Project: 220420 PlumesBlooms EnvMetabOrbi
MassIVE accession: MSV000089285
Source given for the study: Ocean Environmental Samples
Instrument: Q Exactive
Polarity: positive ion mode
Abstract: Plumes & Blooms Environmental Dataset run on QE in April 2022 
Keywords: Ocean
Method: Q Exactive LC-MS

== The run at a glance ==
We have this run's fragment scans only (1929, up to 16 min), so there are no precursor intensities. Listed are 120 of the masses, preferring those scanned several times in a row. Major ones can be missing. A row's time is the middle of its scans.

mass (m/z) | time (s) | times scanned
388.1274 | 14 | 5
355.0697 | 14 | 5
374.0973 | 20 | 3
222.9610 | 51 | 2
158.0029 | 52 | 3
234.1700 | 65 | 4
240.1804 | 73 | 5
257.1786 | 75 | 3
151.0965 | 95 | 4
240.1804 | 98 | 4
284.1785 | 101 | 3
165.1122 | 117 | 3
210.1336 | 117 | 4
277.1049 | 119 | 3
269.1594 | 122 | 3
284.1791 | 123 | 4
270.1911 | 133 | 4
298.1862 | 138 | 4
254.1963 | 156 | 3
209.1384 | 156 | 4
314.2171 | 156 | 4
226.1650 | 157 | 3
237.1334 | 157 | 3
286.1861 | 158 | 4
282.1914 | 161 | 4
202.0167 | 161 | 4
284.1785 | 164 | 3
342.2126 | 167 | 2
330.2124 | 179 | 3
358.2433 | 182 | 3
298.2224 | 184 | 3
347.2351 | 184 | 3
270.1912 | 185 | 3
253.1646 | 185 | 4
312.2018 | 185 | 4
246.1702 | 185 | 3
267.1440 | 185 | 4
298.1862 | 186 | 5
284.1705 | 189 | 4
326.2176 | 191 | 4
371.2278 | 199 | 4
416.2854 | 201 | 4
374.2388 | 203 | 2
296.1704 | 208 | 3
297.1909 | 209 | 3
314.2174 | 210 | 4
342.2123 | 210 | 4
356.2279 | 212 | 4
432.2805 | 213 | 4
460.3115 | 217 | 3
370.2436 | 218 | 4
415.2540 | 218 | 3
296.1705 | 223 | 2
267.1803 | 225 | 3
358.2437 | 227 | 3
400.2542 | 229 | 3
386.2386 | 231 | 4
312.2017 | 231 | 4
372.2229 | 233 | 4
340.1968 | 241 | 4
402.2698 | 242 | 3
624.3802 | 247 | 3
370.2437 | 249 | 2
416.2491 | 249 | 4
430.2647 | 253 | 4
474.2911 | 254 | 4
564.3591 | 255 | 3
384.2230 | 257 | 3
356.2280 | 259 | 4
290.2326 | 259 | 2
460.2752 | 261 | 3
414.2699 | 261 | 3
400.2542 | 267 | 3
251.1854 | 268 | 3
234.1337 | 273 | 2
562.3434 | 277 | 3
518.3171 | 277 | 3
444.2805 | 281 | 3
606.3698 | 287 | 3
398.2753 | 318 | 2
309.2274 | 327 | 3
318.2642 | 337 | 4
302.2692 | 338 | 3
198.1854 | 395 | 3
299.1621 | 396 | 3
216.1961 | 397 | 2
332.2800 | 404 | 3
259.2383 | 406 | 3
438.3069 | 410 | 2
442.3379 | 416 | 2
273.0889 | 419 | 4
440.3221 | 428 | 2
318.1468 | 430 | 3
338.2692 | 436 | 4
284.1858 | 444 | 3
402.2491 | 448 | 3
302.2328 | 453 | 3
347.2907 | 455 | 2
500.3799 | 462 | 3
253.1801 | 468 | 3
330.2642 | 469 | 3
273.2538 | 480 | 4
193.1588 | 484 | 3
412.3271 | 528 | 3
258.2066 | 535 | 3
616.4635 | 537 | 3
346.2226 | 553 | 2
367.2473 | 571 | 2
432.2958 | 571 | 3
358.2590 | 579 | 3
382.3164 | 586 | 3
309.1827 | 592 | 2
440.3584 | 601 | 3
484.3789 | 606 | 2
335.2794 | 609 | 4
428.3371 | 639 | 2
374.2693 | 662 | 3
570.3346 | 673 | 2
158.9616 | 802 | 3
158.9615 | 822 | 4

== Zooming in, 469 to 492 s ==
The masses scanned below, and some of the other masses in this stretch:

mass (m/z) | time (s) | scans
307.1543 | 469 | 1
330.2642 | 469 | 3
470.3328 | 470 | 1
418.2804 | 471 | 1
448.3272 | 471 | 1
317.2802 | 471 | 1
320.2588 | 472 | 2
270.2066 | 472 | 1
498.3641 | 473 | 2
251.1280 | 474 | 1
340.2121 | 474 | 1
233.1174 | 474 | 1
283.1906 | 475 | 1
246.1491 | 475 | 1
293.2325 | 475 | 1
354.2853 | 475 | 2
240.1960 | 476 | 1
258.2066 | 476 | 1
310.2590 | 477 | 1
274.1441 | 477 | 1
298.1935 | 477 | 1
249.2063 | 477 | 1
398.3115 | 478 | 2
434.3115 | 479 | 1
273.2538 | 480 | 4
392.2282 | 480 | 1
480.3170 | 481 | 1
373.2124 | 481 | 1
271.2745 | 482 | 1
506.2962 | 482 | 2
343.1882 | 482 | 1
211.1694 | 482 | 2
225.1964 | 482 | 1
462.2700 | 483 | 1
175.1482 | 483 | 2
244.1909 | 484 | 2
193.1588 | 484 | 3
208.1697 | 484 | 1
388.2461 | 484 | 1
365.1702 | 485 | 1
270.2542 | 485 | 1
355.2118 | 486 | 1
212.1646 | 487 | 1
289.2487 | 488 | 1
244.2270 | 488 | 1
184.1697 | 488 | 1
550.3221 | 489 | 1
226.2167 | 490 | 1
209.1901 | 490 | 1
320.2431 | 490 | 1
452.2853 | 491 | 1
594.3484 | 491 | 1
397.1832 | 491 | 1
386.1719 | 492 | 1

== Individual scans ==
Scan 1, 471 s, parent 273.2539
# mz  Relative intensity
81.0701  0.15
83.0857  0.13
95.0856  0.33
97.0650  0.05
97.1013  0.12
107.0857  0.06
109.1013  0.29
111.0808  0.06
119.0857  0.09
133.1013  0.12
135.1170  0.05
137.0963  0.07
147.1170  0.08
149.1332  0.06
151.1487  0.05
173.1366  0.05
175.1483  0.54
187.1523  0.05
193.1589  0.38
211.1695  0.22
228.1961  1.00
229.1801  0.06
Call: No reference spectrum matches. Formula candidates: C15H33N2O2+, score 0.18. Precursor loses C2H7N to 228.1961. Low-mass fragments fit 151.1487 C11H19+, 109.1013 C8H13+, 97.1013 C7H13+, 95.0856 C7H11+, 83.0857 C6H11+, 81.0701 C6H9+.

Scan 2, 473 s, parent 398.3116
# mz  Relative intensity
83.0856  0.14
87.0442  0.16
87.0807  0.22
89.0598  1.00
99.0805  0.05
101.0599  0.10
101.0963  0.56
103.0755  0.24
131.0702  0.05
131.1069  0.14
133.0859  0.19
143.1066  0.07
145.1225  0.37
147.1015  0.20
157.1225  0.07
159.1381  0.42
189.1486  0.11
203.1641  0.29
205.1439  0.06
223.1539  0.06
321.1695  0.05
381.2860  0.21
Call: Likely formula C19H40O7 ([M+NH4]+, ion C19H44NO7+). Estimated probability 0.92. Class: Organooxygen compounds.
Peak assignments: m/z 83.0856 C6H11+; m/z 87.0442 C4H7O2+; m/z 87.0807 C5H11O+; m/z 89.0598 C4H9O2+; m/z 99.0805 C6H11O+; m/z 101.0599 C5H9O2+; m/z 101.0963 C6H13O+; m/z 103.0755 C5H11O2+; m/z 131.0702 C6H11O3+; m/z 131.1069 C7H15O2+; m/z 143.1066 C8H15O2+; m/z 145.1225 C8H17O2+; m/z 147.1015 C7H15O3+; m/z 157.1225 C9H17O2+; m/z 159.1381 C9H19O2+; m/z 189.1486 C10H21O3+; m/z 203.1641 C11H23O3+; m/z 205.1439 C10H21O4+; m/z 223.1539 C10H23O5+; m/z 381.2860 C19H41O7+ loss of NH3

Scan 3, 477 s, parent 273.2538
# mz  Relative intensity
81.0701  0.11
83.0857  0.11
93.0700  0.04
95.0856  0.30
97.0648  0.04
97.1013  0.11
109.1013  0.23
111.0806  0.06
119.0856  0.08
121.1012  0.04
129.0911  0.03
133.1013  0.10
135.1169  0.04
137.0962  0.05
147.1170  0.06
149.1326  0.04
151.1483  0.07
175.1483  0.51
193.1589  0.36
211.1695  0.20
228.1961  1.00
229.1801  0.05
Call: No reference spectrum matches. Formula candidates: C15H33N2O2+, score 0.15. Precursor loses C2H7N to 228.1961. Low-mass fragments fit 151.1483 C11H19+, 109.1013 C8H13+, 97.1013 C7H13+, 95.0856 C7H11+, 83.0857 C6H11+, 81.0701 C6H9+.

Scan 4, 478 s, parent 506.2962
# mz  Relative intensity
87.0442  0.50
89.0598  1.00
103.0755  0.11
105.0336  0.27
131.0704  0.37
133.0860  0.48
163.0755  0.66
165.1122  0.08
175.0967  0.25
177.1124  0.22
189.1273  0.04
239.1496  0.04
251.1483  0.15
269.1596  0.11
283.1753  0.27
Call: Likely formula C24H40O10 ([M+NH4]+, ion C24H44NO10+). Estimated probability 0.96.
Peak assignments: m/z 87.0442 C4H7O2+; m/z 89.0598 C4H9O2+; m/z 103.0755 C5H11O2+; m/z 105.0336 C7H5O+; m/z 131.0704 C6H11O3+; m/z 163.0755 C10H11O2+; m/z 165.1122 C7H17O4+; m/z 175.0967 C8H15O4+; m/z 177.1124 C8H17O4+; m/z 189.1273 C13H17O+; m/z 251.1483 C11H23O6+; m/z 269.1596 C11H25O7+; m/z 283.1753 C12H27O7+

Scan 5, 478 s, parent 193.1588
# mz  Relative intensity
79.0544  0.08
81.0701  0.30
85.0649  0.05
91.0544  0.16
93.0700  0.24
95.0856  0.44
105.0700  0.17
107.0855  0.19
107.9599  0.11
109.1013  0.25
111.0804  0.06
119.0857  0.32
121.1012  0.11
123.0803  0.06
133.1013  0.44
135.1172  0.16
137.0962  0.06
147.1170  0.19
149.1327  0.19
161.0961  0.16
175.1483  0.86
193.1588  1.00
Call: Composition C13H21O+; not identified further. Estimated probability 1.00.
Peak assignments: m/z 79.0544 C6H7+; m/z 81.0701 C6H9+; m/z 85.0649 C5H9O+; m/z 91.0544 C7H7+; m/z 93.0700 C7H9+; m/z 95.0856 C7H11+ loss of C6H10O; m/z 105.0700 C8H9+ loss of C5H12O; m/z 107.0855 C8H11+ loss of C5H10O; m/z 109.1013 C8H13+ loss of C5H8O; m/z 111.0804 C7H11O+ loss of C6H10; m/z 119.0857 C9H11+ loss of C4H10O; m/z 121.1012 C9H13+ loss of C4H8O; m/z 123.0803 C8H11O+ loss of C5H10; m/z 135.1172 C10H15+ loss of C3H6O; m/z 137.0962 C9H13O+ loss of C4H8; m/z 147.1170 C11H15+ loss of C2H6O; m/z 149.1327 C11H17+ loss of C2H4O; m/z 175.1483 C13H19+ loss of H2O; m/z 193.1588 C13H21O+ precursor

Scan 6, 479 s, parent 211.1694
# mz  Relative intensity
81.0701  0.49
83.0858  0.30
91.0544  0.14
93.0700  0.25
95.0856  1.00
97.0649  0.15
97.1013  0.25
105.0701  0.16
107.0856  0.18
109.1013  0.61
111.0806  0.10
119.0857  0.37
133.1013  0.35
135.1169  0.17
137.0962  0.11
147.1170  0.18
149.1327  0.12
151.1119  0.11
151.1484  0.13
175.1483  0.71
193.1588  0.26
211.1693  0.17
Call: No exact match. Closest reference: 3-hydroxylauric acid, CCCCCCCCCC(O)CC(=O)O ([M+H-H2O]+ 199.1693), shifted by +12.0000 (+C). (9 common, 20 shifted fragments) That gives C13H23O2+. The scaffold is a hypothesis.
Peak assignments: m/z 81.0701 C6H9+; m/z 83.0858 C6H11+; m/z 91.0544 C7H7+; m/z 93.0700 C7H9+; m/z 95.0856 C7H11+; m/z 97.0649 C6H9O+; m/z 97.1013 C7H13+; m/z 105.0701 C8H9+; m/z 107.0856 C8H11+; m/z 109.1013 C8H13+; m/z 111.0806 C7H11O+; m/z 135.1169 C10H15+ loss of C3H8O2; m/z 137.0962 C9H13O+ loss of C4H10O; m/z 147.1170 C11H15+; m/z 149.1327 C11H17+ loss of C2H6O2; m/z 151.1119 C10H15O+ loss of C3H8O; m/z 151.1484 C11H19+ loss of C2H4O2; m/z 175.1483 C13H19+ loss of 2 H2O; m/z 193.1588 C13H21O+ loss of H2O; m/z 211.1693 C13H23O2+ precursor

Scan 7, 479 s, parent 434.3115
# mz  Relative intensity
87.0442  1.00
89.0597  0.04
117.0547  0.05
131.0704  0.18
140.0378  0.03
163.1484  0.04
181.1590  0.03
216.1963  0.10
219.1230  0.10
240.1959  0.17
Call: Tentative composition C22H44NO7+. Estimated probability 0.71.
Peak assignments: m/z 87.0442 C4H7O2+; m/z 89.0597 C4H9O2+; m/z 117.0547 C5H9O3+; m/z 131.0704 C6H11O3+; m/z 216.1963 C12H26NO2+; m/z 219.1230 C10H19O5+; m/z 240.1959 C14H26NO2+

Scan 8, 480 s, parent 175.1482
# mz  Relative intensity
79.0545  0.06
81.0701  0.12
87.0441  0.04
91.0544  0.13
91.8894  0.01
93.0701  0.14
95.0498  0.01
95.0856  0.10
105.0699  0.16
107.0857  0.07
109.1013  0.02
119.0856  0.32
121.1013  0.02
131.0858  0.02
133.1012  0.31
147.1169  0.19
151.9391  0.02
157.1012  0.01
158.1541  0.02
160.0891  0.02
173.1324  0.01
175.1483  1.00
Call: Composition C13H19+; not identified further. Estimated probability 1.00.
Structure candidates for C13H20O [M+H-H2O]+, most likely first: 2,5,5-trimethyl-1,3,6,7-tetrahydronaphthalen-2-ol, CC1(O)CC=C2C(=CCCC2(C)C)C1 12%; CC1=CC2=CC(O)CC(C)(C)C2CC1 (in silico) 3%; none of these 85%
Peak assignments: m/z 79.0545 C6H7+ loss of C7H12; m/z 81.0701 C6H9+ loss of C7H10; m/z 91.0544 C7H7+ loss of C6H12; m/z 93.0701 C7H9+ loss of C6H10; m/z 95.0856 C7H11+ loss of C6H8; m/z 105.0699 C8H9+ loss of C5H10; m/z 107.0857 C8H11+ loss of C5H8; m/z 109.1013 C8H13+ loss of C5H6; m/z 119.0856 C9H11+ loss of C4H8; m/z 121.1013 C9H13+ loss of C4H6; m/z 131.0858 C10H11+ loss of C3H8; m/z 147.1169 C11H15+ loss of C2H4; m/z 175.1483 C13H19+ precursor

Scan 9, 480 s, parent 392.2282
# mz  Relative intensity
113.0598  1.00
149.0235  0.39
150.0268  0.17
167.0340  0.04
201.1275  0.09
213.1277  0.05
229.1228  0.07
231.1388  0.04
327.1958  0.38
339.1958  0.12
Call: [M+NH4]+ of C18H30O8; best candidate, uncertain: C=C(C)C(=O)OCCOCCOCCOCCOCCOC(=O)C(=C)C. Estimated probability 0.67.
Structure candidates for C18H30O8 [M+NH4]+, most likely first: C=C(C)C(=O)OCCOCCOCCOCCOCCOC(=O)C(=C)C 67%; none of these 33%
Peak assignments: m/z 113.0598 C6H9O2+; m/z 149.0235 C8H5O3+; m/z 201.1275 C14H17O+; m/z 213.1277 C15H17O+; m/z 229.1228 C15H17O2+; m/z 231.1388 C15H19O2+

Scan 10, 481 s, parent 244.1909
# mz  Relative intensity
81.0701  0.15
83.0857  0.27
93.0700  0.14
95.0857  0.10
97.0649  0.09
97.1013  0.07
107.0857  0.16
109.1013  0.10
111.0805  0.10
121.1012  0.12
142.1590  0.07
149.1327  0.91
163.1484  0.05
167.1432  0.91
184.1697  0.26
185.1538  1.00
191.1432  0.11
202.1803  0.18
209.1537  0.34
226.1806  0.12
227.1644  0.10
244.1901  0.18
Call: Composition C13H26NO3+; not identified further. Estimated probability 1.00.
Peak assignments: m/z 81.0701 C6H9+; m/z 83.0857 C6H11+; m/z 93.0700 C7H9+; m/z 95.0857 C7H11+; m/z 97.0649 C6H9O+; m/z 97.1013 C7H13+; m/z 107.0857 C8H11+; m/z 109.1013 C8H13+; m/z 111.0805 C7H11O+; m/z 121.1012 C9H13+; m/z 142.1590 C9H20N+; m/z 149.1327 C11H17+; m/z 163.1484 C12H19+; m/z 167.1432 C11H19O+ loss of C2H7NO2; m/z 184.1697 C11H22NO+ loss of C2H4O2; m/z 185.1538 C11H21O2+ loss of C2H5NO; m/z 191.1432 C13H19O+ loss of 2 H2O + NH3; m/z 202.1803 C11H24NO2+ loss of C2H2O; m/z 209.1537 C13H21O2+ loss of H2O + NH3; m/z 226.1806 C13H24NO2+ loss of H2O; m/z 227.1644 C13H23O3+ loss of NH3; m/z 244.1901 C13H26NO3+ precursor

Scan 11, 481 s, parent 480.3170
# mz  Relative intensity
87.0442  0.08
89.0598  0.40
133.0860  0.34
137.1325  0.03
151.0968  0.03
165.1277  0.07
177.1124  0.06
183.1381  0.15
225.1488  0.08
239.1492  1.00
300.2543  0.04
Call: Tentative composition C23H46NO9+. Estimated probability 0.74.
Peak assignments: m/z 87.0442 C4H7O2+; m/z 89.0598 C4H9O2+; m/z 165.1277 C11H17O+; m/z 177.1124 C8H17O4+; m/z 183.1381 C11H19O2+; m/z 225.1488 C13H21O3+; m/z 239.1492 C10H23O6+

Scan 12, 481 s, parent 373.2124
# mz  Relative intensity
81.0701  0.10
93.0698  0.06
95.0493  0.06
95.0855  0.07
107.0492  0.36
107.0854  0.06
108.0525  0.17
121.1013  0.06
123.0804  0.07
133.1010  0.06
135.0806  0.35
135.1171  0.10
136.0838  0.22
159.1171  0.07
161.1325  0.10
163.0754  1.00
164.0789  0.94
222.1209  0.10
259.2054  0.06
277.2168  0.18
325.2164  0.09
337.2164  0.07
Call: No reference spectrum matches. Formula candidates: C21H29N2O4+, score 0.52. If right, neutral C21H28N2O4, [M+H]+. Assuming C21H29N2O4+: fragment formulas: 277.2168 C18H29O2+, 259.2054 C18H27O+, 163.0754 C10H11O2+, 161.1325 C12H17+, 159.1171 C12H15+, 135.1171 C10H15+, 135.0806 C9H11O+, 123.0804 C8H11O+, 121.1013 C9H13+, 107.0854 C8H11+, 107.0492 C7H7O+, 95.0855 C7H11+, 95.0493 C6H7O+, 93.0698 C7H9+, 81.0701 C6H9+.

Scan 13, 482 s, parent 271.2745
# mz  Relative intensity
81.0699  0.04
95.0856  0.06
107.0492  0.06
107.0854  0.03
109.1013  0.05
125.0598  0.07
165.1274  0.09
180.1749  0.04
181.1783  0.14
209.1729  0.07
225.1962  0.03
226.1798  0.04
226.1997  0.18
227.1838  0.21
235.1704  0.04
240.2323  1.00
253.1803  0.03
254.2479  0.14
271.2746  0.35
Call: Tentatively N-[3-(methylamino)propyl]dodecanamide, CCCCCCCCCCCC(=O)NCCCNC or a related isomer (C16H34N2O, [M+H]+). A better scan would help confirm this. Estimated probability 0.61.
Peak assignments: m/z 95.0856 C7H11+; m/z 109.1013 C8H13+; m/z 240.2323 C15H30NO+ loss of CH5N; m/z 254.2479 C16H32NO+ loss of NH3; m/z 271.2746 C16H35N2O+ precursor

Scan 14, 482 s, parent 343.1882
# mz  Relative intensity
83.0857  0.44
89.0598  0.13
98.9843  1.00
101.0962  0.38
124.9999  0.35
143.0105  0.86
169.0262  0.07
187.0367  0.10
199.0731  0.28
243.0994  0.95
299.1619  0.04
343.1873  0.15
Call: [M+H]+ of C14H31O7P; best candidate, uncertain: bis(2-butoxyethyl) 2-hydroxyethyl phosphate, CCCCOCCOP(=O)(OCCO)OCCOCCCC. Estimated probability 0.63. Class: Organic phosphoric acids and derivatives.
Structure candidates for C14H31O7P [M+H]+, most likely first: bis(2-butoxyethyl) 2-hydroxyethyl phosphate, CCCCOCCOP(=O)(OCCO)OCCOCCCC 63%; CCCCOCCOCCOP(=O)(O)OCCOCCCC (in silico) 5%; none of these 32%
Peak assignments: m/z 83.0857 C6H11+; m/z 89.0598 C4H9O2+; m/z 98.9843 H4O4P+; m/z 101.0962 C6H13O+; m/z 124.9999 C2H6O4P+; m/z 143.0105 C2H8O5P+; m/z 169.0262 C4H10O5P+; m/z 187.0367 C4H12O6P+; m/z 199.0731 C6H16O5P+; m/z 243.0994 C8H20O6P+; m/z 343.1873 C14H32O7P+ precursor

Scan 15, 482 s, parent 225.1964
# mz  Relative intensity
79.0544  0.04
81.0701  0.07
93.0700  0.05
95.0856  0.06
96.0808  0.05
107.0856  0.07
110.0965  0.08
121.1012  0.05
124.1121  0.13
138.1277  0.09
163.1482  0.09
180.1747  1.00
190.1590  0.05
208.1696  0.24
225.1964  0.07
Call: Composition C13H25N2O+; not identified further. Estimated probability 0.98.
Peak assignments: m/z 81.0701 C6H9+; m/z 93.0700 C7H9+; m/z 95.0856 C7H11+; m/z 96.0808 C6H10N+; m/z 107.0856 C8H11+; m/z 110.0965 C7H12N+; m/z 121.1012 C9H13+; m/z 124.1121 C8H14N+; m/z 138.1277 C9H16N+ loss of C4H9NO; m/z 163.1482 C12H19+ loss of CH6N2O; m/z 180.1747 C12H22N+ loss of CH3NO; m/z 190.1590 C13H20N+ loss of H2O + NH3; m/z 208.1696 C13H22NO+ loss of NH3; m/z 225.1964 C13H25N2O+ precursor

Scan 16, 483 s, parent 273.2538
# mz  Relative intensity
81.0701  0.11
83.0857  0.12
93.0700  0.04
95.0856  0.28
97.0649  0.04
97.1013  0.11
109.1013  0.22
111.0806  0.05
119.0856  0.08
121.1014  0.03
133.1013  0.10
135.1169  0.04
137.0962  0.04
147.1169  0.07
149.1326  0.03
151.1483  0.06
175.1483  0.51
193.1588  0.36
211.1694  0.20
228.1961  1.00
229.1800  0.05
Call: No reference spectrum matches. Formula candidates: C15H33N2O2+, score 0.14. Precursor loses C2H7N to 228.1961. Low-mass fragments fit 151.1483 C11H19+, 109.1013 C8H13+, 97.1013 C7H13+, 95.0856 C7H11+, 83.0857 C6H11+, 81.0701 C6H9+.

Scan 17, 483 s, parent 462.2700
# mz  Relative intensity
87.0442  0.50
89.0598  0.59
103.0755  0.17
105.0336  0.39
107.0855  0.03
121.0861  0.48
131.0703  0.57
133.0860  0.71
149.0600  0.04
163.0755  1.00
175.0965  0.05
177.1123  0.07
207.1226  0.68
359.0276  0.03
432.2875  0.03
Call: Tentative composition C22H40NO9+. Estimated probability 0.57.
Peak assignments: m/z 87.0442 C4H7O2+; m/z 89.0598 C4H9O2+; m/z 103.0755 C5H11O2+; m/z 105.0336 C7H5O+; m/z 121.0861 C5H13O3+; m/z 131.0703 C6H11O3+; m/z 149.0600 C9H9O2+; m/z 163.0755 C10H11O2+; m/z 175.0965 C8H15O4+; m/z 177.1123 C8H17O4+; m/z 207.1226 C9H19O5+

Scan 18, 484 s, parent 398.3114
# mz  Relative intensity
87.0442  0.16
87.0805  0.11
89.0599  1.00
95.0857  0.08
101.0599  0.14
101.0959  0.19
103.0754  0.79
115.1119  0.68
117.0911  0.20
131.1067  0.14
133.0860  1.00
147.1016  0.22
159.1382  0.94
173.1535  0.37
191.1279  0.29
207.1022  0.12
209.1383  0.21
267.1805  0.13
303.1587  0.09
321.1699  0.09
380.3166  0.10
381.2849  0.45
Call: Likely formula C19H40O7 ([M+NH4]+, ion C19H44NO7+). Estimated probability 0.94. Class: Organooxygen compounds.
Peak assignments: m/z 87.0442 C4H7O2+; m/z 87.0805 C5H11O+; m/z 89.0599 C4H9O2+; m/z 95.0857 C7H11+; m/z 101.0599 C5H9O2+; m/z 101.0959 C6H13O+; m/z 103.0754 C5H11O2+; m/z 115.1119 C7H15O+; m/z 117.0911 C6H13O2+; m/z 131.1067 C7H15O2+; m/z 147.1016 C7H15O3+; m/z 159.1382 C9H19O2+; m/z 173.1535 C10H21O2+; m/z 191.1279 C9H19O4+; m/z 209.1383 C9H21O5+; m/z 267.1805 C12H27O6+; m/z 381.2849 C19H41O7+ loss of NH3

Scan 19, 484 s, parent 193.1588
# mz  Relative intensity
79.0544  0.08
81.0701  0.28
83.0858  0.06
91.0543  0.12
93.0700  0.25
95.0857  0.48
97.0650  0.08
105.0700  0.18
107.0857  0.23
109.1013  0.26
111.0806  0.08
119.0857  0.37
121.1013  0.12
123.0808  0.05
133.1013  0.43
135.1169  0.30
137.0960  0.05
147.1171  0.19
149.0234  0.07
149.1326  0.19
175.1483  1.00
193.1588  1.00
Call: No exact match. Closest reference: FA 14:1 ([M+H-H2O]+ 209.1900), shifted by -16.0313 (-CH4). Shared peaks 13, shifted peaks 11. Ion formula C13H21O+. The link is tentative.
Peak assignments: m/z 79.0544 C6H7+; m/z 81.0701 C6H9+; m/z 83.0858 C6H11+; m/z 91.0543 C7H7+; m/z 93.0700 C7H9+; m/z 95.0857 C7H11+ loss of C6H10O; m/z 97.0650 C6H9O+ loss of C7H12; m/z 105.0700 C8H9+ loss of C5H12O; m/z 107.0857 C8H11+ loss of C5H10O; m/z 109.1013 C8H13+ loss of C5H8O; m/z 111.0806 C7H11O+ loss of C6H10; m/z 119.0857 C9H11+ loss of C4H10O; m/z 121.1013 C9H13+ loss of C4H8O; m/z 123.0808 C8H11O+ loss of C5H10; m/z 135.1169 C10H15+ loss of C3H6O; m/z 137.0960 C9H13O+ loss of C4H8; m/z 147.1171 C11H15+ loss of C2H6O; m/z 149.1326 C11H17+ loss of C2H4O; m/z 175.1483 C13H19+ loss of H2O; m/z 193.1588 C13H21O+ precursor

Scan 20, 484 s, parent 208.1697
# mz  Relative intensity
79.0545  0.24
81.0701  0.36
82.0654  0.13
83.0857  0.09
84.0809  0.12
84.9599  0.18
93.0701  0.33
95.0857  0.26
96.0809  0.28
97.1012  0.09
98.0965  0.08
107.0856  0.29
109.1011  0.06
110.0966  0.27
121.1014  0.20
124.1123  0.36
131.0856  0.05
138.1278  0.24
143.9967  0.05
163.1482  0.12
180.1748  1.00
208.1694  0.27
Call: Tentative composition C13H22NO+. Estimated probability 0.58.
Peak assignments: m/z 79.0545 C6H7+; m/z 81.0701 C6H9+; m/z 82.0654 C5H8N+; m/z 83.0857 C6H11+; m/z 84.0809 C5H10N+; m/z 93.0701 C7H9+; m/z 95.0857 C7H11+; m/z 96.0809 C6H10N+; m/z 97.1012 C7H13+; m/z 98.0965 C6H12N+; m/z 107.0856 C8H11+; m/z 109.1011 C8H13+ loss of C5H9NO; m/z 110.0966 C7H12N+ loss of C6H10O; m/z 121.1014 C9H13+ loss of C4H9NO; m/z 124.1123 C8H14N+ loss of C5H8O; m/z 131.0856 C10H11+; m/z 138.1278 C9H16N+ loss of C4H6O; m/z 163.1482 C12H19+ loss of CH3NO; m/z 180.1748 C12H22N+ loss of CO; m/z 208.1694 C13H22NO+ precursor

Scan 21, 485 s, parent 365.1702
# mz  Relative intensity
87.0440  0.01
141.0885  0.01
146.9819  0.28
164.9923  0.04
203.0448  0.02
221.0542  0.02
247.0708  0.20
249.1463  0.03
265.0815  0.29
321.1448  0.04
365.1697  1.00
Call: Comes out with scan 14, and the two masses fit one molecule, C14H31O7P, as [M+H]+ there and [M+Na]+ here. [M+Na]+ of C14H31O7P, probably bis(2-butoxyethyl) 2-hydroxyethyl phosphate, CCCCOCCOP(=O)(OCCO)OCCOCCCC. Estimated probability 0.74. Class: Organic phosphoric acids and derivatives.
Structure candidates for C14H31O7P [M+Na]+, most likely first: bis(2-butoxyethyl) 2-hydroxyethyl phosphate, CCCCOCCOP(=O)(OCCO)OCCOCCCC 74%; none of these 26%
Peak assignments: m/z 87.0440 C4H7O2+; m/z 141.0885 C6H14NaO2+; m/z 146.9819 C2H5NaO4P+; m/z 164.9923 C2H7NaO5P+; m/z 203.0448 C6H13NaO4P+; m/z 221.0542 C6H15NaO5P+; m/z 247.0708 C8H17NaO5P+; m/z 265.0815 C8H19NaO6P+; m/z 321.1448 C12H27NaO6P+ loss of C2H4O; m/z 365.1697 C14H31NaO7P+ precursor

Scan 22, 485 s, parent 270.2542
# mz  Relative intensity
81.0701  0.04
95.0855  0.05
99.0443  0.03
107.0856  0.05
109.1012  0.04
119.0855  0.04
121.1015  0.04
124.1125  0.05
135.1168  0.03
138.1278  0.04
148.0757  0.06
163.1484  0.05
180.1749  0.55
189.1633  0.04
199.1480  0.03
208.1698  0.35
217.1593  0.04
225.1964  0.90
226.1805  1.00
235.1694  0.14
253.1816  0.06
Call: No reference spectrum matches. No confident formula. Precursor loses C2H7N to 225.1964. Low-mass fragments fit 124.1125 C8H14N+.

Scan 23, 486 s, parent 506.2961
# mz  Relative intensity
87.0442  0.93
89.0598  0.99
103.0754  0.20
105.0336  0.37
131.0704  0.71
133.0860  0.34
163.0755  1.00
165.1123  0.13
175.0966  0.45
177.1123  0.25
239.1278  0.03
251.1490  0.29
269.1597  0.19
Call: Likely formula C24H40O10 ([M+NH4]+, ion C24H44NO10+). Estimated probability 0.96.
Peak assignments: m/z 87.0442 C4H7O2+; m/z 89.0598 C4H9O2+; m/z 103.0754 C5H11O2+; m/z 105.0336 C7H5O+; m/z 131.0704 C6H11O3+; m/z 163.0755 C10H11O2+; m/z 165.1123 C7H17O4+; m/z 175.0966 C8H15O4+; m/z 177.1123 C8H17O4+; m/z 251.1490 C11H23O6+; m/z 269.1597 C11H25O7+

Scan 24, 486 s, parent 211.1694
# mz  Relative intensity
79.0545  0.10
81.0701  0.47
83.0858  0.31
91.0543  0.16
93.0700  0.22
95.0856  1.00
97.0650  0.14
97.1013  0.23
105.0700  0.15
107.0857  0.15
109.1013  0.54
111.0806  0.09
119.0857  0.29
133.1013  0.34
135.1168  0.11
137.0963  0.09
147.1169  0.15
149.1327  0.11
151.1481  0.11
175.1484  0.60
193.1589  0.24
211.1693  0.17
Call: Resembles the [M+H-H2O]+ spectrum of 3-hydroxylauric acid (CCCCCCCCCC(O)CC(=O)O, m/z 199.1693); the precursor differs by +C. 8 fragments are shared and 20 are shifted. That gives C13H23O2+. Treat the relationship as a lead only.
Peak assignments: m/z 79.0545 C6H7+; m/z 81.0701 C6H9+; m/z 83.0858 C6H11+; m/z 91.0543 C7H7+; m/z 93.0700 C7H9+; m/z 95.0856 C7H11+; m/z 97.0650 C6H9O+; m/z 97.1013 C7H13+; m/z 105.0700 C8H9+; m/z 107.0857 C8H11+; m/z 109.1013 C8H13+; m/z 111.0806 C7H11O+; m/z 135.1168 C10H15+ loss of C3H8O2; m/z 137.0963 C9H13O+ loss of C4H10O; m/z 147.1169 C11H15+; m/z 149.1327 C11H17+ loss of C2H6O2; m/z 151.1481 C11H19+ loss of C2H4O2; m/z 175.1484 C13H19+ loss of 2 H2O; m/z 193.1589 C13H21O+ loss of H2O; m/z 211.1693 C13H23O2+ precursor

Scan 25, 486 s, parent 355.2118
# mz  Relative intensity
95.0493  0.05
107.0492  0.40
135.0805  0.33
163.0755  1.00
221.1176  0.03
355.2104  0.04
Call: Tentative composition C19H31O6+. This ion alone may not settle the call. Estimated probability 0.72.
Peak assignments: m/z 95.0493 C6H7O+; m/z 107.0492 C7H7O+; m/z 135.0805 C9H11O+; m/z 163.0755 C10H11O2+; m/z 355.2104 C19H31O6+ precursor

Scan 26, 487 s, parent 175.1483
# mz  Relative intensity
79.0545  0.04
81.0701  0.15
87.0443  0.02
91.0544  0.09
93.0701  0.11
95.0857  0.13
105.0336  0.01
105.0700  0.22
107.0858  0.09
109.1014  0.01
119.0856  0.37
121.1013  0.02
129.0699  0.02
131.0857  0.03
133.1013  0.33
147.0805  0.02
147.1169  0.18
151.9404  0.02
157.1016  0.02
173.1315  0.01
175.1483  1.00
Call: Composition C13H19+; not identified further. Estimated probability 1.00.
Structure candidates for C13H20O [M+H-H2O]+, most likely first: 2,5,5-trimethyl-1,3,6,7-tetrahydronaphthalen-2-ol, CC1(O)CC=C2C(=CCCC2(C)C)C1 12%; CC1=CC2=CC(O)CC(C)(C)C2CC1 (in silico) 3%; none of these 85%
Peak assignments: m/z 79.0545 C6H7+ loss of C7H12; m/z 81.0701 C6H9+ loss of C7H10; m/z 91.0544 C7H7+ loss of C6H12; m/z 93.0701 C7H9+ loss of C6H10; m/z 95.0857 C7H11+ loss of C6H8; m/z 105.0700 C8H9+ loss of C5H10; m/z 107.0858 C8H11+ loss of C5H8; m/z 119.0856 C9H11+ loss of C4H8; m/z 121.1013 C9H13+ loss of C4H6; m/z 131.0857 C10H11+ loss of C3H8; m/z 147.1169 C11H15+ loss of C2H4; m/z 175.1483 C13H19+ precursor

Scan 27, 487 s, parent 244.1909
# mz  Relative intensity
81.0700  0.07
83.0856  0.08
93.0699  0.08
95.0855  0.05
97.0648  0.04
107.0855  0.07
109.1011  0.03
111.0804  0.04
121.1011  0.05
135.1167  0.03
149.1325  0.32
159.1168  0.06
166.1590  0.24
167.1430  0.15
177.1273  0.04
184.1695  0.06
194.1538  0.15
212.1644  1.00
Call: Composition C13H26NO3+; not identified further. Estimated probability 1.00. Class: Fatty Acyls.
Peak assignments: m/z 81.0700 C6H9+; m/z 83.0856 C6H11+; m/z 93.0699 C7H9+; m/z 95.0855 C7H11+; m/z 97.0648 C6H9O+; m/z 107.0855 C8H11+; m/z 111.0804 C7H11O+; m/z 121.1011 C9H13+; m/z 149.1325 C11H17+; m/z 159.1168 C12H15+; m/z 166.1590 C11H20N+ loss of C2H6O3; m/z 167.1430 C11H19O+ loss of C2H7NO2; m/z 177.1273 C12H17O+; m/z 184.1695 C11H22NO+ loss of C2H4O2; m/z 194.1538 C12H20NO+; m/z 212.1644 C12H22NO2+ loss of CH4O

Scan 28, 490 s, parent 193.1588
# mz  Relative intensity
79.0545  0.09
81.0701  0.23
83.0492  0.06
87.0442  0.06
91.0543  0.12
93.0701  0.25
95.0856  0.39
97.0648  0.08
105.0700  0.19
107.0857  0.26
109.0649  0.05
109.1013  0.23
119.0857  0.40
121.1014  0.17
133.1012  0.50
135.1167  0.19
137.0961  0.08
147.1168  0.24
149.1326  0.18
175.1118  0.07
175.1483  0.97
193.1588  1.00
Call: Level 3: related to the [M+H-2H2O]+ ion of 12-Hydroxy lauric acid, O=C(O)CCCCCCCCCCCO, with +C (+12.0000 Da). 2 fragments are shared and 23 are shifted. Ion formula C13H21O+. The formula is firmer than the structure.
Peak assignments: m/z 79.0545 C6H7+; m/z 81.0701 C6H9+; m/z 83.0492 C5H7O+; m/z 91.0543 C7H7+; m/z 93.0701 C7H9+; m/z 95.0856 C7H11+ loss of C6H10O; m/z 97.0648 C6H9O+ loss of C7H12; m/z 105.0700 C8H9+ loss of C5H12O; m/z 107.0857 C8H11+ loss of C5H10O; m/z 109.0649 C7H9O+ loss of C6H12; m/z 109.1013 C8H13+ loss of C5H8O; m/z 119.0857 C9H11+ loss of C4H10O; m/z 121.1014 C9H13+ loss of C4H8O; m/z 135.1167 C10H15+ loss of C3H6O; m/z 137.0961 C9H13O+ loss of C4H8; m/z 147.1168 C11H15+ loss of C2H6O; m/z 149.1326 C11H17+ loss of C2H4O; m/z 175.1483 C13H19+ loss of H2O; m/z 193.1588 C13H21O+ precursor

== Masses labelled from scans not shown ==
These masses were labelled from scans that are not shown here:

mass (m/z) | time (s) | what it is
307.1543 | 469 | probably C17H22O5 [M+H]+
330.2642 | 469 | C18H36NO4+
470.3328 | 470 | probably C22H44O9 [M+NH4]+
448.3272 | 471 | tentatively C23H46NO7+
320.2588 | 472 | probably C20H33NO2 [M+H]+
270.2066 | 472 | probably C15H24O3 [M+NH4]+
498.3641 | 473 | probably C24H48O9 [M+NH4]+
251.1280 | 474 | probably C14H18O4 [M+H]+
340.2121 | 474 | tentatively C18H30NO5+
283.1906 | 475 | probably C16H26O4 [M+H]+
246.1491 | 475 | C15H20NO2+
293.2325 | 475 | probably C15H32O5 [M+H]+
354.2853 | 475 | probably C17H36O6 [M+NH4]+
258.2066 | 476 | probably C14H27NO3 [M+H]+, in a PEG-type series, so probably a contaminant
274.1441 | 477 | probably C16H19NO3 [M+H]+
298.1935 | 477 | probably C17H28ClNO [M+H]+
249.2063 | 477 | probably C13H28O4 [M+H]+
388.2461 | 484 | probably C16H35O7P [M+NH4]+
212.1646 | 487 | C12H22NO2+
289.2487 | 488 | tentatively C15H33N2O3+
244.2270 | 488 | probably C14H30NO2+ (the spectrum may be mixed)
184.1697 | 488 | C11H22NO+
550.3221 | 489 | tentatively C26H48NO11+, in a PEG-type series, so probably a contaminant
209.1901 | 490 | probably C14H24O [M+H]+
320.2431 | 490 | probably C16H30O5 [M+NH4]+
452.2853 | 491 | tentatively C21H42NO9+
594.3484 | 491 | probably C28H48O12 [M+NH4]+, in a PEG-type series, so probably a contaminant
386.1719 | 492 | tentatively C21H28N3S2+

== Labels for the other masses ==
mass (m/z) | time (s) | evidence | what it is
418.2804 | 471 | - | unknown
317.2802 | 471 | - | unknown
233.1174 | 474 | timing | probably [M+H-H2O]+ of the molecule that gives 251.1280 (C14H18O4)
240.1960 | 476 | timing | probably [M+H-H2O]+ of the molecule that gives 258.2066 (C14H27NO3), in a PEG-type series, so probably a contaminant
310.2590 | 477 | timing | probably [M+NH4]+ of the molecule that gives 293.2325 (C15H32O5)
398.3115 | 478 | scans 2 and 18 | probably C19H40O7 [M+NH4]+
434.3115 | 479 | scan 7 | tentatively C22H44NO7+, in a PEG-type series, so probably a contaminant
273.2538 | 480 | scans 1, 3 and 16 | unknown
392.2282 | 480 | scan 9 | tentatively C=C(C)C(=O)OCCOCCOCCOCCOCCOC(=O)C(=C)C, C18H30O8 [M+NH4]+, usually a lab contaminant
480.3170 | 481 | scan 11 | tentatively C23H46NO9+
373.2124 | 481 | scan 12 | unknown
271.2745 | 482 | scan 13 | tentatively N-[3-(methylamino)propyl]dodecanamide or an isomer, C16H34N2O [M+H]+, usually a lab contaminant
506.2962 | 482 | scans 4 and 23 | probably C24H40O10 [M+NH4]+, in a PEG-type series, so probably a contaminant
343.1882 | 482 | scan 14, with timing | probably [M+H]+ of the molecule that gives 365.1702 (likely bis(2-butoxyethyl) 2-hydroxyethyl phosphate), usually a lab contaminant
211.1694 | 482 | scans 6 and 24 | C13H23O2+
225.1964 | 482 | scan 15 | C13H25N2O+
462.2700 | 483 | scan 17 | tentatively C22H40NO9+, in a PEG-type series, so probably a contaminant
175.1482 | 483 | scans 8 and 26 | C13H19+
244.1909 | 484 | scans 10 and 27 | C13H26NO3+
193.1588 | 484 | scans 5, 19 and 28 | C13H21O+
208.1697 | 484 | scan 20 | tentatively C13H22NO+
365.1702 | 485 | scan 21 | likely bis(2-butoxyethyl) 2-hydroxyethyl phosphate, C14H31O7P [M+Na]+, usually a lab contaminant
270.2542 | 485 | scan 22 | unknown
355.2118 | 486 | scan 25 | tentatively C19H31O6+
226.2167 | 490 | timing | probably [M+NH4]+ of the molecule that gives 209.1901 (C14H24O)
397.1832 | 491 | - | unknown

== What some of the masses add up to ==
- At 474 s, 2 masses probably come from one molecule, C14H18O4: 251.1280 [M+H]+ and 233.1174 [M+H-H2O]+.
- At 475 s, 2 masses probably come from one molecule, C15H32O5: 293.2325 [M+H]+ and 310.2590 [M+NH4]+.
- At 476 s, 2 masses probably come from one molecule, C14H27NO3, in a PEG-type series, so probably a contaminant: 258.2066 [M+H]+ and 240.1960 [M+H-H2O]+.
- At 485 s, 2 masses probably come from one molecule, likely bis(2-butoxyethyl) 2-hydroxyethyl phosphate (C14H31O7P), usually a lab contaminant: 365.1702 [M+Na]+ and 343.1882 [M+H]+.
- At 490 s, 2 masses probably come from one molecule, C14H24O: 209.1901 [M+H]+ and 226.2167 [M+NH4]+.